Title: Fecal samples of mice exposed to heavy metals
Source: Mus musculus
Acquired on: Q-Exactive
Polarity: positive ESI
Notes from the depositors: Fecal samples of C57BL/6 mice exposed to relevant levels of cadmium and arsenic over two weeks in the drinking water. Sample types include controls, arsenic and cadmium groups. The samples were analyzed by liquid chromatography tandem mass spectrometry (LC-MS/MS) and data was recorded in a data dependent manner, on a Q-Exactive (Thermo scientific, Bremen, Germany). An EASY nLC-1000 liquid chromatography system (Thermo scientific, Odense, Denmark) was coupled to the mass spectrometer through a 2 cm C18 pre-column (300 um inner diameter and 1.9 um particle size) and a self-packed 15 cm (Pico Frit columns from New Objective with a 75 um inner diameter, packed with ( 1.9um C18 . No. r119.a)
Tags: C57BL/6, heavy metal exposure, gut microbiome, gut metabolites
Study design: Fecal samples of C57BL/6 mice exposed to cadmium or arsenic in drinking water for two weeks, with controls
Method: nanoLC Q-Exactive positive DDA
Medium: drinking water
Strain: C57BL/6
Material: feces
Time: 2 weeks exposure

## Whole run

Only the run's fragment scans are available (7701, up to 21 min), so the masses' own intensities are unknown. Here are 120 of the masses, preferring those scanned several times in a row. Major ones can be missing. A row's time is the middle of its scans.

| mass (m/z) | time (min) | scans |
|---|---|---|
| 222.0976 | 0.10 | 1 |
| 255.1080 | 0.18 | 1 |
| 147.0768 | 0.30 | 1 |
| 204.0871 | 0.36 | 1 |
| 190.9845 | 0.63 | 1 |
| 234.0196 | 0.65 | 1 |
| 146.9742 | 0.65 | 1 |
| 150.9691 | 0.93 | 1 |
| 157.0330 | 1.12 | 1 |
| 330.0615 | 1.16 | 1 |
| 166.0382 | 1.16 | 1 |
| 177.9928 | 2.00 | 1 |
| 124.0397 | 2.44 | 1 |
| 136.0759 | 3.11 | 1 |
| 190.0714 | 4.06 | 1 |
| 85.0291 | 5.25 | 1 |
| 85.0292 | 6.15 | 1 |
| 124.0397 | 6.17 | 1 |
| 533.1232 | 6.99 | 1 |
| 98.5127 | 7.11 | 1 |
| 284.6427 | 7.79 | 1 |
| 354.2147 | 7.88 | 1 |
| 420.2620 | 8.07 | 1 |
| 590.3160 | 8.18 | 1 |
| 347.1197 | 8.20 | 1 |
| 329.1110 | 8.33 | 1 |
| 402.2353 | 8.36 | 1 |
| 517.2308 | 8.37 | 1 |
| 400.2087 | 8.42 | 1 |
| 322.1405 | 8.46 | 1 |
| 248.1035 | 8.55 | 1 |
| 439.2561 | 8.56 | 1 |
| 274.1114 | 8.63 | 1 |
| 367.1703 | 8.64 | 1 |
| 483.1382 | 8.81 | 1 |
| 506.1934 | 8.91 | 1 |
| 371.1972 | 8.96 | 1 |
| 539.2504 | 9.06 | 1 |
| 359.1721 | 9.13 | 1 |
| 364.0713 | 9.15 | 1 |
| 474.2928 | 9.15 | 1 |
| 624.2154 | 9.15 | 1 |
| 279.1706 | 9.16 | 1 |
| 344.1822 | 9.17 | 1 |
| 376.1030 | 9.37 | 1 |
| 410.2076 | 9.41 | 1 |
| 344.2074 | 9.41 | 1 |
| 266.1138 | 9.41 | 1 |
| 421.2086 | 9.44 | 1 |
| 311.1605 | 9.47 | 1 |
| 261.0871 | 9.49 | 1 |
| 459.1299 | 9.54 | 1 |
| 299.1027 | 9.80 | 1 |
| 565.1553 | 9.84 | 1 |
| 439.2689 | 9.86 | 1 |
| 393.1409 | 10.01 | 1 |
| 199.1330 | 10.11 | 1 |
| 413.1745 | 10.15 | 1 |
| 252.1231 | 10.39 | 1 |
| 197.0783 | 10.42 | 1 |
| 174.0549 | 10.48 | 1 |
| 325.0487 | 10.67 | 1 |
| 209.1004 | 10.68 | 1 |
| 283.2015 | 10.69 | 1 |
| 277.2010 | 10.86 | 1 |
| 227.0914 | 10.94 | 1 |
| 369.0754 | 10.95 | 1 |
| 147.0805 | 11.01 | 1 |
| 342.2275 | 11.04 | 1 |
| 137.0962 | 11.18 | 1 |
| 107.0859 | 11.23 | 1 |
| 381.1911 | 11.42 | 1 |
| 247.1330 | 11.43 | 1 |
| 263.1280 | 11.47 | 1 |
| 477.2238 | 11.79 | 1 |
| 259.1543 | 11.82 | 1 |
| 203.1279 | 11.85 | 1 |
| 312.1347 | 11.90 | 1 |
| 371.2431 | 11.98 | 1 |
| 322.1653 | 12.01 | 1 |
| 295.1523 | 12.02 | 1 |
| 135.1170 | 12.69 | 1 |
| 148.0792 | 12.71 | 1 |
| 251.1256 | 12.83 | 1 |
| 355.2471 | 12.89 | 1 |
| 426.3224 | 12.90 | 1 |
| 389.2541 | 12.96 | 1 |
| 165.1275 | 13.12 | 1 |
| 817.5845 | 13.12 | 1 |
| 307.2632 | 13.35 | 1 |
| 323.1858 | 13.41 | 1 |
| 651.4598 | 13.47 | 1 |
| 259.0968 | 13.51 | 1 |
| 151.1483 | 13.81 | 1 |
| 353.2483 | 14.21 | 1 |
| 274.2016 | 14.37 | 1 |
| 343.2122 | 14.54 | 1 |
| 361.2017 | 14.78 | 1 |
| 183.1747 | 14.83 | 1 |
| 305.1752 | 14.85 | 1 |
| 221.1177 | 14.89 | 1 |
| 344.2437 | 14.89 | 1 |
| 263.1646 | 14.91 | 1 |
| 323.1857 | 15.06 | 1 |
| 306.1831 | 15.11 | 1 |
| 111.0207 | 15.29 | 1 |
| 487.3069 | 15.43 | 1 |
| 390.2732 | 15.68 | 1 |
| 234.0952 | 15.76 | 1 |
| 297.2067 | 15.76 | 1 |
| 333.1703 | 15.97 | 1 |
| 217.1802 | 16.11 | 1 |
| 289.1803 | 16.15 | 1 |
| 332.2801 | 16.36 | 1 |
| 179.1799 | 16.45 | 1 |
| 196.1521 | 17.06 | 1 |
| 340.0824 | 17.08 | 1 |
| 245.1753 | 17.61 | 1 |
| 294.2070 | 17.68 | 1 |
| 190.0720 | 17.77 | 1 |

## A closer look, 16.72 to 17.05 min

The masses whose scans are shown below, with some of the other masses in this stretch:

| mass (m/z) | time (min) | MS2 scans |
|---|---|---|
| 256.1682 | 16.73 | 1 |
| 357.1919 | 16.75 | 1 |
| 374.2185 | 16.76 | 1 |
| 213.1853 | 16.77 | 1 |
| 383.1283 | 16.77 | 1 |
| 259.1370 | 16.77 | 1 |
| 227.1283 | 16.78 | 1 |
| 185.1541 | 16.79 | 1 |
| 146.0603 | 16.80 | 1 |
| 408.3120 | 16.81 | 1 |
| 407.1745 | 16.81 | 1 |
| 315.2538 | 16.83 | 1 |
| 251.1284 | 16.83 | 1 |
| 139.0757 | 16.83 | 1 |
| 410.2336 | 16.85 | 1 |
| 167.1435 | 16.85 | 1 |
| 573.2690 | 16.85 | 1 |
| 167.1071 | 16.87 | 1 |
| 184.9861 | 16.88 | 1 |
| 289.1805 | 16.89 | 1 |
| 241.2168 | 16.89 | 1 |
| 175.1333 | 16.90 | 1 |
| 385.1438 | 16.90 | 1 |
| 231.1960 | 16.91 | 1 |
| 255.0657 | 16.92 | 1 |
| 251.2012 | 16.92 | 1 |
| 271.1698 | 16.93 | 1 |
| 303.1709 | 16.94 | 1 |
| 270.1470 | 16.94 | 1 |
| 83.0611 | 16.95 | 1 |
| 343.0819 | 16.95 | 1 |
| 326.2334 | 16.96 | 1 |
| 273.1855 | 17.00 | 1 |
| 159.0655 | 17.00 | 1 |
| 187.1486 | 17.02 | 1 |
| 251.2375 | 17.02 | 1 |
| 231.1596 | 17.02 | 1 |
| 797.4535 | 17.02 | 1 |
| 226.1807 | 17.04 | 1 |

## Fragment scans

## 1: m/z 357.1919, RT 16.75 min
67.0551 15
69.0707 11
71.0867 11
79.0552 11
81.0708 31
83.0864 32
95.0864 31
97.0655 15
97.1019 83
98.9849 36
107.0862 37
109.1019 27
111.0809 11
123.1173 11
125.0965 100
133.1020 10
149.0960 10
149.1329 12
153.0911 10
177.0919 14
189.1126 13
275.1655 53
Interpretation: By mass alone: 107.0862 C8H11+, 97.1019 C7H13+, 95.0864 C7H11+, 83.0864 C6H11+, 81.0708 C6H9+. Tentative formulas, best first: C18H29O7+, score 0.86. The first would be C18H28O7 as [M+H]+.

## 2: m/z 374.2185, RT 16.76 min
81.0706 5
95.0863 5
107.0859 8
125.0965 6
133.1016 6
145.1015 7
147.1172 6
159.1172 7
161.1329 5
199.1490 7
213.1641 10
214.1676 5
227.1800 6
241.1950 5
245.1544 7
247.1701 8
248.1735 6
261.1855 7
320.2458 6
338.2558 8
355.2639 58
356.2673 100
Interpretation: By mass alone: 159.1172 C12H15+, 147.1172 C11H15+, 145.1015 C11H13+, 133.1016 C10H13+, 107.0859 C8H11+.

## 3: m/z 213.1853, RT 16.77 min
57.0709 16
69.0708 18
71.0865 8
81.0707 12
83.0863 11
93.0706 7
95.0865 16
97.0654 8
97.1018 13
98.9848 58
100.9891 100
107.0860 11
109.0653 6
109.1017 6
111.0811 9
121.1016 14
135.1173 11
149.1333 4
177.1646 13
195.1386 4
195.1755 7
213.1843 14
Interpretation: Neutral losses: 2 H2O to 177.1646. Likely formula C13H24O2 ([M+H]+, ion C13H25O2+). Much of the strong signal is not assigned to this ion.

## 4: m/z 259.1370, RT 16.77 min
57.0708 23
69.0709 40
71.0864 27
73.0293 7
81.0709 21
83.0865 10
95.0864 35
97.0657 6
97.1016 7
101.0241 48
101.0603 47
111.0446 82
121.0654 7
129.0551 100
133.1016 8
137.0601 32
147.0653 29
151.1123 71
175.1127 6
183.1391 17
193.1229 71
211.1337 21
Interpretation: Neutral losses: CH4S to 211.1337. By mass alone: 111.0446 C6H7O2+, 101.0603 C5H9O2+, 101.0241 C4H5O3+, 95.0864 C7H11+, 69.0709 C5H9+. Tentative formulas, best first: C13H23O3S+, score 0.83.

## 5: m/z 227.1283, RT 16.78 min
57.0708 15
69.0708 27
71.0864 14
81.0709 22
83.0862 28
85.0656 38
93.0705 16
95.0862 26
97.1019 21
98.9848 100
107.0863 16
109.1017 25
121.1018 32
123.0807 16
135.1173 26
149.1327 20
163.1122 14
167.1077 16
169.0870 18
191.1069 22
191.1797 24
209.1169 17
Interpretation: Neutral losses: 2 H2O to 191.1069, C2H4O2 to 167.1077, C5H8O4 to 95.0862, C6H10O4 to 81.0709. Likely formula C12H18O4 ([M+H]+, ion C12H19O4+).

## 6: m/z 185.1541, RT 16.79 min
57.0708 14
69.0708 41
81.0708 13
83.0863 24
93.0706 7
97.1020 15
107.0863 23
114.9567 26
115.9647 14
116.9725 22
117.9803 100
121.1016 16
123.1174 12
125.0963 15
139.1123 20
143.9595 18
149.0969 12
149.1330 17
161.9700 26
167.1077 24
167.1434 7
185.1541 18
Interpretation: Neutral losses: 2 H2O to 149.1330, C2H6O to 139.1123. Likely formula C11H20O2 ([M+H]+, ion C11H21O2+).

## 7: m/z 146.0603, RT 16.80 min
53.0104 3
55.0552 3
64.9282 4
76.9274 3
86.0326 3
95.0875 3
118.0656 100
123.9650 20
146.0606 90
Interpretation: Neutral losses: CO to 118.0656. Composition C9H8NO+; not identified further. A better scan would help confirm this.

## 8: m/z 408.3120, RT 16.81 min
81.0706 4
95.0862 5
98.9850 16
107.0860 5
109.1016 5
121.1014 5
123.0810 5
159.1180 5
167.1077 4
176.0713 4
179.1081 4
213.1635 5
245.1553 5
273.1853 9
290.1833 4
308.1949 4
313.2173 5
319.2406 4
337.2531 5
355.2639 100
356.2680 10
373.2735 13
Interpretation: Tentatively 7alpha-hydroxy-3-oxo-5beta-cholan-24-oate, CC(CCC(=O)O)C1CCC2C3C(O)CC4CC(=O)CCC4(C)C3CCC12C or a related isomer (C24H38O4, [M+NH4]+). Class: Steroids and steroid derivatives.

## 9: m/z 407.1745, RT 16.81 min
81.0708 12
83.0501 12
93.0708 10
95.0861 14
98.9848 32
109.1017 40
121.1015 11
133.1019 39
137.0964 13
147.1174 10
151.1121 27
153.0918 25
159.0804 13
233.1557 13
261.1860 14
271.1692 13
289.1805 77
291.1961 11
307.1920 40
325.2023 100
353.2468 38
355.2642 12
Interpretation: By mass alone: 133.1019 C10H13+, 109.1017 C8H13+, 95.0861 C7H11+, 83.0501 C5H7O+, 81.0708 C6H9+.

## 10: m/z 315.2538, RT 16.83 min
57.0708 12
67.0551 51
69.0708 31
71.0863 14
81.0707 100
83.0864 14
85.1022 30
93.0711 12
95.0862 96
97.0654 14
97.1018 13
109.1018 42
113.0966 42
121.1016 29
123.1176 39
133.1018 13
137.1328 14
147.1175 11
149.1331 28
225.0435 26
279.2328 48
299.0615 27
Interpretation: Neutral losses: 2 H2O to 279.2328. Likely formula C18H34O4 ([M+H]+, ion C18H35O4+). Class: Fatty Acyls.

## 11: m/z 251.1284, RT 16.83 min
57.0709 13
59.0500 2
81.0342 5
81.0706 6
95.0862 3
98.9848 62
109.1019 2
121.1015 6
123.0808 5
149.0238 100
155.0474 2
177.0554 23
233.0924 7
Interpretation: Likely formula C14H18O4 ([M+H]+, ion C14H19O4+). Class: Benzene and substituted derivatives.
Candidates for C14H18O4 [M+H]+, with the chance of each: 2-O-butyl 1-O-ethyl benzene-1,2-dicarboxylate, CCCCOC(=O)c1ccccc1C(=O)OCC 0.07; 1-O-ethyl 2-O-(2-methylpropyl) benzene-1,2-dicarboxylate, CCOC(=O)c1ccccc1C(=O)OCC(C)C 0.04; none of these 0.89

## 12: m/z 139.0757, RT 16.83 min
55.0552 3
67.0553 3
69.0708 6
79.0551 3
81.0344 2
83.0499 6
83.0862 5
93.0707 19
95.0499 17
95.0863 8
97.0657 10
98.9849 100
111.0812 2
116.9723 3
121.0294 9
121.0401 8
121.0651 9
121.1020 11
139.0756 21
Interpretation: Neutral losses: C2H2O to 97.0657, CH2O2 to 93.0707. Likely formula C8H10O2 ([M+H]+, ion C8H11O2+). Much of the strong signal is not assigned to this ion.

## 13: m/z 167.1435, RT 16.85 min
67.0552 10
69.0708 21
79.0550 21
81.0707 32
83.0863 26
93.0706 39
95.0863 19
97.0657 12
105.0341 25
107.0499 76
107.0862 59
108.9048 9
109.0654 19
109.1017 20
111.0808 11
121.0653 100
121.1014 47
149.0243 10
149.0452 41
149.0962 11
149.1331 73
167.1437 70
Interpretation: Neutral losses: H2O to 149.1331, C2H6O to 121.1014, C4H8 to 111.0808. Composition C11H19O+; not identified further.

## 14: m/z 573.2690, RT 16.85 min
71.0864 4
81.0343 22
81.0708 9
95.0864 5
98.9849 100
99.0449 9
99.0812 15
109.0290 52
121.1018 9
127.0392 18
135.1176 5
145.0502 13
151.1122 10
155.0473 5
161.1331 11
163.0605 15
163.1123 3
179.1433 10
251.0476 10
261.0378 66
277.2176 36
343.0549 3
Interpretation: By mass alone: 161.1331 C12H17+, 109.0290 C6H5O2+, 99.0812 C6H11O+, 99.0449 C5H7O2+, 81.0343 C5H5O+. Tentative formulas, best first: C24H46O13P+, score 0.19.

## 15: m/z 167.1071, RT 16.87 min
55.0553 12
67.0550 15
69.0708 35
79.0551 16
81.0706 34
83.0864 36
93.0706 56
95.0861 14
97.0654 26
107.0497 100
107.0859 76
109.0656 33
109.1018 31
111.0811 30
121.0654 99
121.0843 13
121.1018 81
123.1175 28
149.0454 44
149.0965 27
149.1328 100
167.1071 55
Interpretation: Neutral losses: CO2 to 123.1175, CH2O2 to 121.1018, C2H6O to 121.0654, C2H4O2 to 107.0859. Likely formula C10H14O2 ([M+H]+, ion C10H15O2+).

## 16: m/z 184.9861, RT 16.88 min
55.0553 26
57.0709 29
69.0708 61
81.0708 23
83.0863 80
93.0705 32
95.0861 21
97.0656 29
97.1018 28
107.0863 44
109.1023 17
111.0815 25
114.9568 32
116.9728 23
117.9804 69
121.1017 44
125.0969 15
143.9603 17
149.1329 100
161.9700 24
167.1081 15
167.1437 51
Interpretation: No annotation.

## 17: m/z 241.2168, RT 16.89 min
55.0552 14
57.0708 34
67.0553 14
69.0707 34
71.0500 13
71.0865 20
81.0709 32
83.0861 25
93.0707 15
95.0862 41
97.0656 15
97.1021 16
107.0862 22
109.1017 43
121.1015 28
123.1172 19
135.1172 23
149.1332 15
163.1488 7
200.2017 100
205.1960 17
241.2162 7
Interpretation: Neutral losses: 2 H2O to 205.1960. Composition C15H29O2+; not identified further.

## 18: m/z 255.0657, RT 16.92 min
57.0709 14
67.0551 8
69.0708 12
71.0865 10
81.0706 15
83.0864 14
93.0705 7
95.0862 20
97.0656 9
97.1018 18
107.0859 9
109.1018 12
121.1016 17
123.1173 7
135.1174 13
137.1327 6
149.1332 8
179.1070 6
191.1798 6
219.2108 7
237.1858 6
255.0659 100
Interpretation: By mass alone: 83.0864 C6H11+, 81.0706 C6H9+, 71.0865 C5H11+, 69.0708 C5H9+, 57.0709 C4H9+.

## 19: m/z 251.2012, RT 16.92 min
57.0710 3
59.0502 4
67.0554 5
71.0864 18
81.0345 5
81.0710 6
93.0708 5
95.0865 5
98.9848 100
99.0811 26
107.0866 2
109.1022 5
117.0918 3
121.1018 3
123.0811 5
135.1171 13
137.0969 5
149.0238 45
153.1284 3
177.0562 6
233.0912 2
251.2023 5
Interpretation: Ion formula probably C16H27O2+. Much of the strong signal is not assigned to this ion.

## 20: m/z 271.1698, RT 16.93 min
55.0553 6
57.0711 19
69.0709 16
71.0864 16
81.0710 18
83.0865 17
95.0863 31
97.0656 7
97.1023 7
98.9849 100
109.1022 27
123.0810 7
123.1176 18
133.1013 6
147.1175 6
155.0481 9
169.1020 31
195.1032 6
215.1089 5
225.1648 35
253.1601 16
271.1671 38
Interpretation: Neutral losses: H2O to 253.1601, CH2O2 to 225.1648. Composition C18H23O2+; not identified further.

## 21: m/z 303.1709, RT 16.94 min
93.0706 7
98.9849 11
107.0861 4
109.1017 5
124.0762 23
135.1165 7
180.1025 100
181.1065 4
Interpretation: Ion formula probably C17H23N2O3+.

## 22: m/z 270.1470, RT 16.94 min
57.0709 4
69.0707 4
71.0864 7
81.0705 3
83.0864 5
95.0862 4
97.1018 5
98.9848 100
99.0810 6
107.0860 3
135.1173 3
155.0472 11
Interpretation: Ion formula probably C12H20N3O4+. The call may need more than this one scan. Much of the strong signal is not assigned to this ion.

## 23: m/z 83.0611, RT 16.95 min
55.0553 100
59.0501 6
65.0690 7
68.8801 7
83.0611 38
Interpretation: Ion formula probably C4H7N2+. A better scan would help confirm this.

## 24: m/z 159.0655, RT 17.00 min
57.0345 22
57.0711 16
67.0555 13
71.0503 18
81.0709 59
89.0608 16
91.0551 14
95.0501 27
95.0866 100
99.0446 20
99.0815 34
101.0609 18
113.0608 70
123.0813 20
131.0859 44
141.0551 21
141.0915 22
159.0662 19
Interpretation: Neutral losses: H2O to 141.0551, CH2O2 to 113.0608, C2H4O2 to 99.0446, CH2O2 + H2O to 95.0501. Composition C7H11O4+; not identified further.

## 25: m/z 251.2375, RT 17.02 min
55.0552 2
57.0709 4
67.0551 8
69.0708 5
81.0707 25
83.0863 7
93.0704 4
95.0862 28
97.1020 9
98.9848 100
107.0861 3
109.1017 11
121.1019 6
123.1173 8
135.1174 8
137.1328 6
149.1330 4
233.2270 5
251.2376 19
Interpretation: Composition C17H31O+; not identified further. Much of the strong signal is not assigned to this ion.

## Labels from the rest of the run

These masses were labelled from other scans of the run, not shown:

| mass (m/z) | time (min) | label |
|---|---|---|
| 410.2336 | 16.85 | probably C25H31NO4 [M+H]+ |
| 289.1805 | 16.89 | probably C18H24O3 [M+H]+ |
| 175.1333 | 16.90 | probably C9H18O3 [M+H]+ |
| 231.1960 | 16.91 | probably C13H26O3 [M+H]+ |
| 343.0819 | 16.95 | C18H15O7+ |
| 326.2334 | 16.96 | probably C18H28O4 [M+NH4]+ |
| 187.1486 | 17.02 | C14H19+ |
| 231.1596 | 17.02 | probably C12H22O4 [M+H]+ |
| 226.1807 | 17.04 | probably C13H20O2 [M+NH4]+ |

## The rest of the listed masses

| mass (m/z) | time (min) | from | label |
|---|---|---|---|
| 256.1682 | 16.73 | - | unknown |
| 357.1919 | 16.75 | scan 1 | unknown |
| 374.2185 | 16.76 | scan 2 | unknown |
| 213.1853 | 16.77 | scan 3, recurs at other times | probably C13H24O2 [M+H]+ (the spectrum may be mixed) (perhaps background, or a peak's tail) |
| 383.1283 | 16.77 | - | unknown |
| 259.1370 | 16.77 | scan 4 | unknown |
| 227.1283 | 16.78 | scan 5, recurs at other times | probably C12H18O4 [M+H]+ (perhaps background, or a peak's tail) |
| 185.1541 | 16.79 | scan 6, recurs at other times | probably C11H20O2 [M+H]+ (perhaps background, or a peak's tail) |
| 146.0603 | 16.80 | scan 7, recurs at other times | probably C9H8NO+ (perhaps background, or a peak's tail) |
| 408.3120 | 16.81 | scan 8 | tentatively 7alpha-hydroxy-3-oxo-5beta-cholan-24-oate or an isomer, C24H38O4 [M+NH4]+ |
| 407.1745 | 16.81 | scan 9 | unknown |
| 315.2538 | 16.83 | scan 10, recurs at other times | probably C18H34O4 [M+H]+ (perhaps background, or a peak's tail) |
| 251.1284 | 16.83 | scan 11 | probably C14H18O4 [M+H]+ |
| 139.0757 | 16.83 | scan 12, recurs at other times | probably C8H10O2 [M+H]+ (the spectrum may be mixed) (perhaps background, or a peak's tail) |
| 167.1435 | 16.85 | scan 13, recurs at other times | C11H19O+ (perhaps background, or a peak's tail) |
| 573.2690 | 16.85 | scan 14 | unknown |
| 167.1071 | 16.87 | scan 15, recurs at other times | probably C10H14O2 [M+H]+ (perhaps background, or a peak's tail) |
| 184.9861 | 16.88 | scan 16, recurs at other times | unknown (perhaps background, or a peak's tail) |
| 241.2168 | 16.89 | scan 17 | C15H29O2+ |
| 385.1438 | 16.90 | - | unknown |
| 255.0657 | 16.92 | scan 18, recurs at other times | unknown (perhaps background, or a peak's tail) |
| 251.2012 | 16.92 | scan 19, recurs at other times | tentatively C16H27O2+ (the spectrum may be mixed) (perhaps background, or a peak's tail) |
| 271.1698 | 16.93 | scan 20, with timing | probably [M+H-H2O]+ of the molecule that gives 289.1805 (C18H24O3) |
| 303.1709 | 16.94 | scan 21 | tentatively C17H23N2O3+ |
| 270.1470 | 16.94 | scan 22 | tentatively C12H20N3O4+ (the spectrum may be mixed) |
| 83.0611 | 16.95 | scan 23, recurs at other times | tentatively C4H7N2+ (perhaps background, or a peak's tail) |
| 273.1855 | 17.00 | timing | probably [M+H-2H2O]+ of the molecule that gives 326.2334 (C18H28O4) |
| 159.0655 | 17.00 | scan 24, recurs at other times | C7H11O4+ (perhaps background, or a peak's tail) |
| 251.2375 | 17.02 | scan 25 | probably C17H31O+ (the spectrum may be mixed) |
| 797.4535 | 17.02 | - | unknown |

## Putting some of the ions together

- At 16.89 min, 2 masses probably come from one molecule, C18H24O3: 289.1805 [M+H]+ and 271.1698 [M+H-H2O]+.
- At 16.96 min, 2 masses probably come from one molecule, C18H28O4: 326.2334 [M+NH4]+ and 273.1855 [M+H-2H2O]+.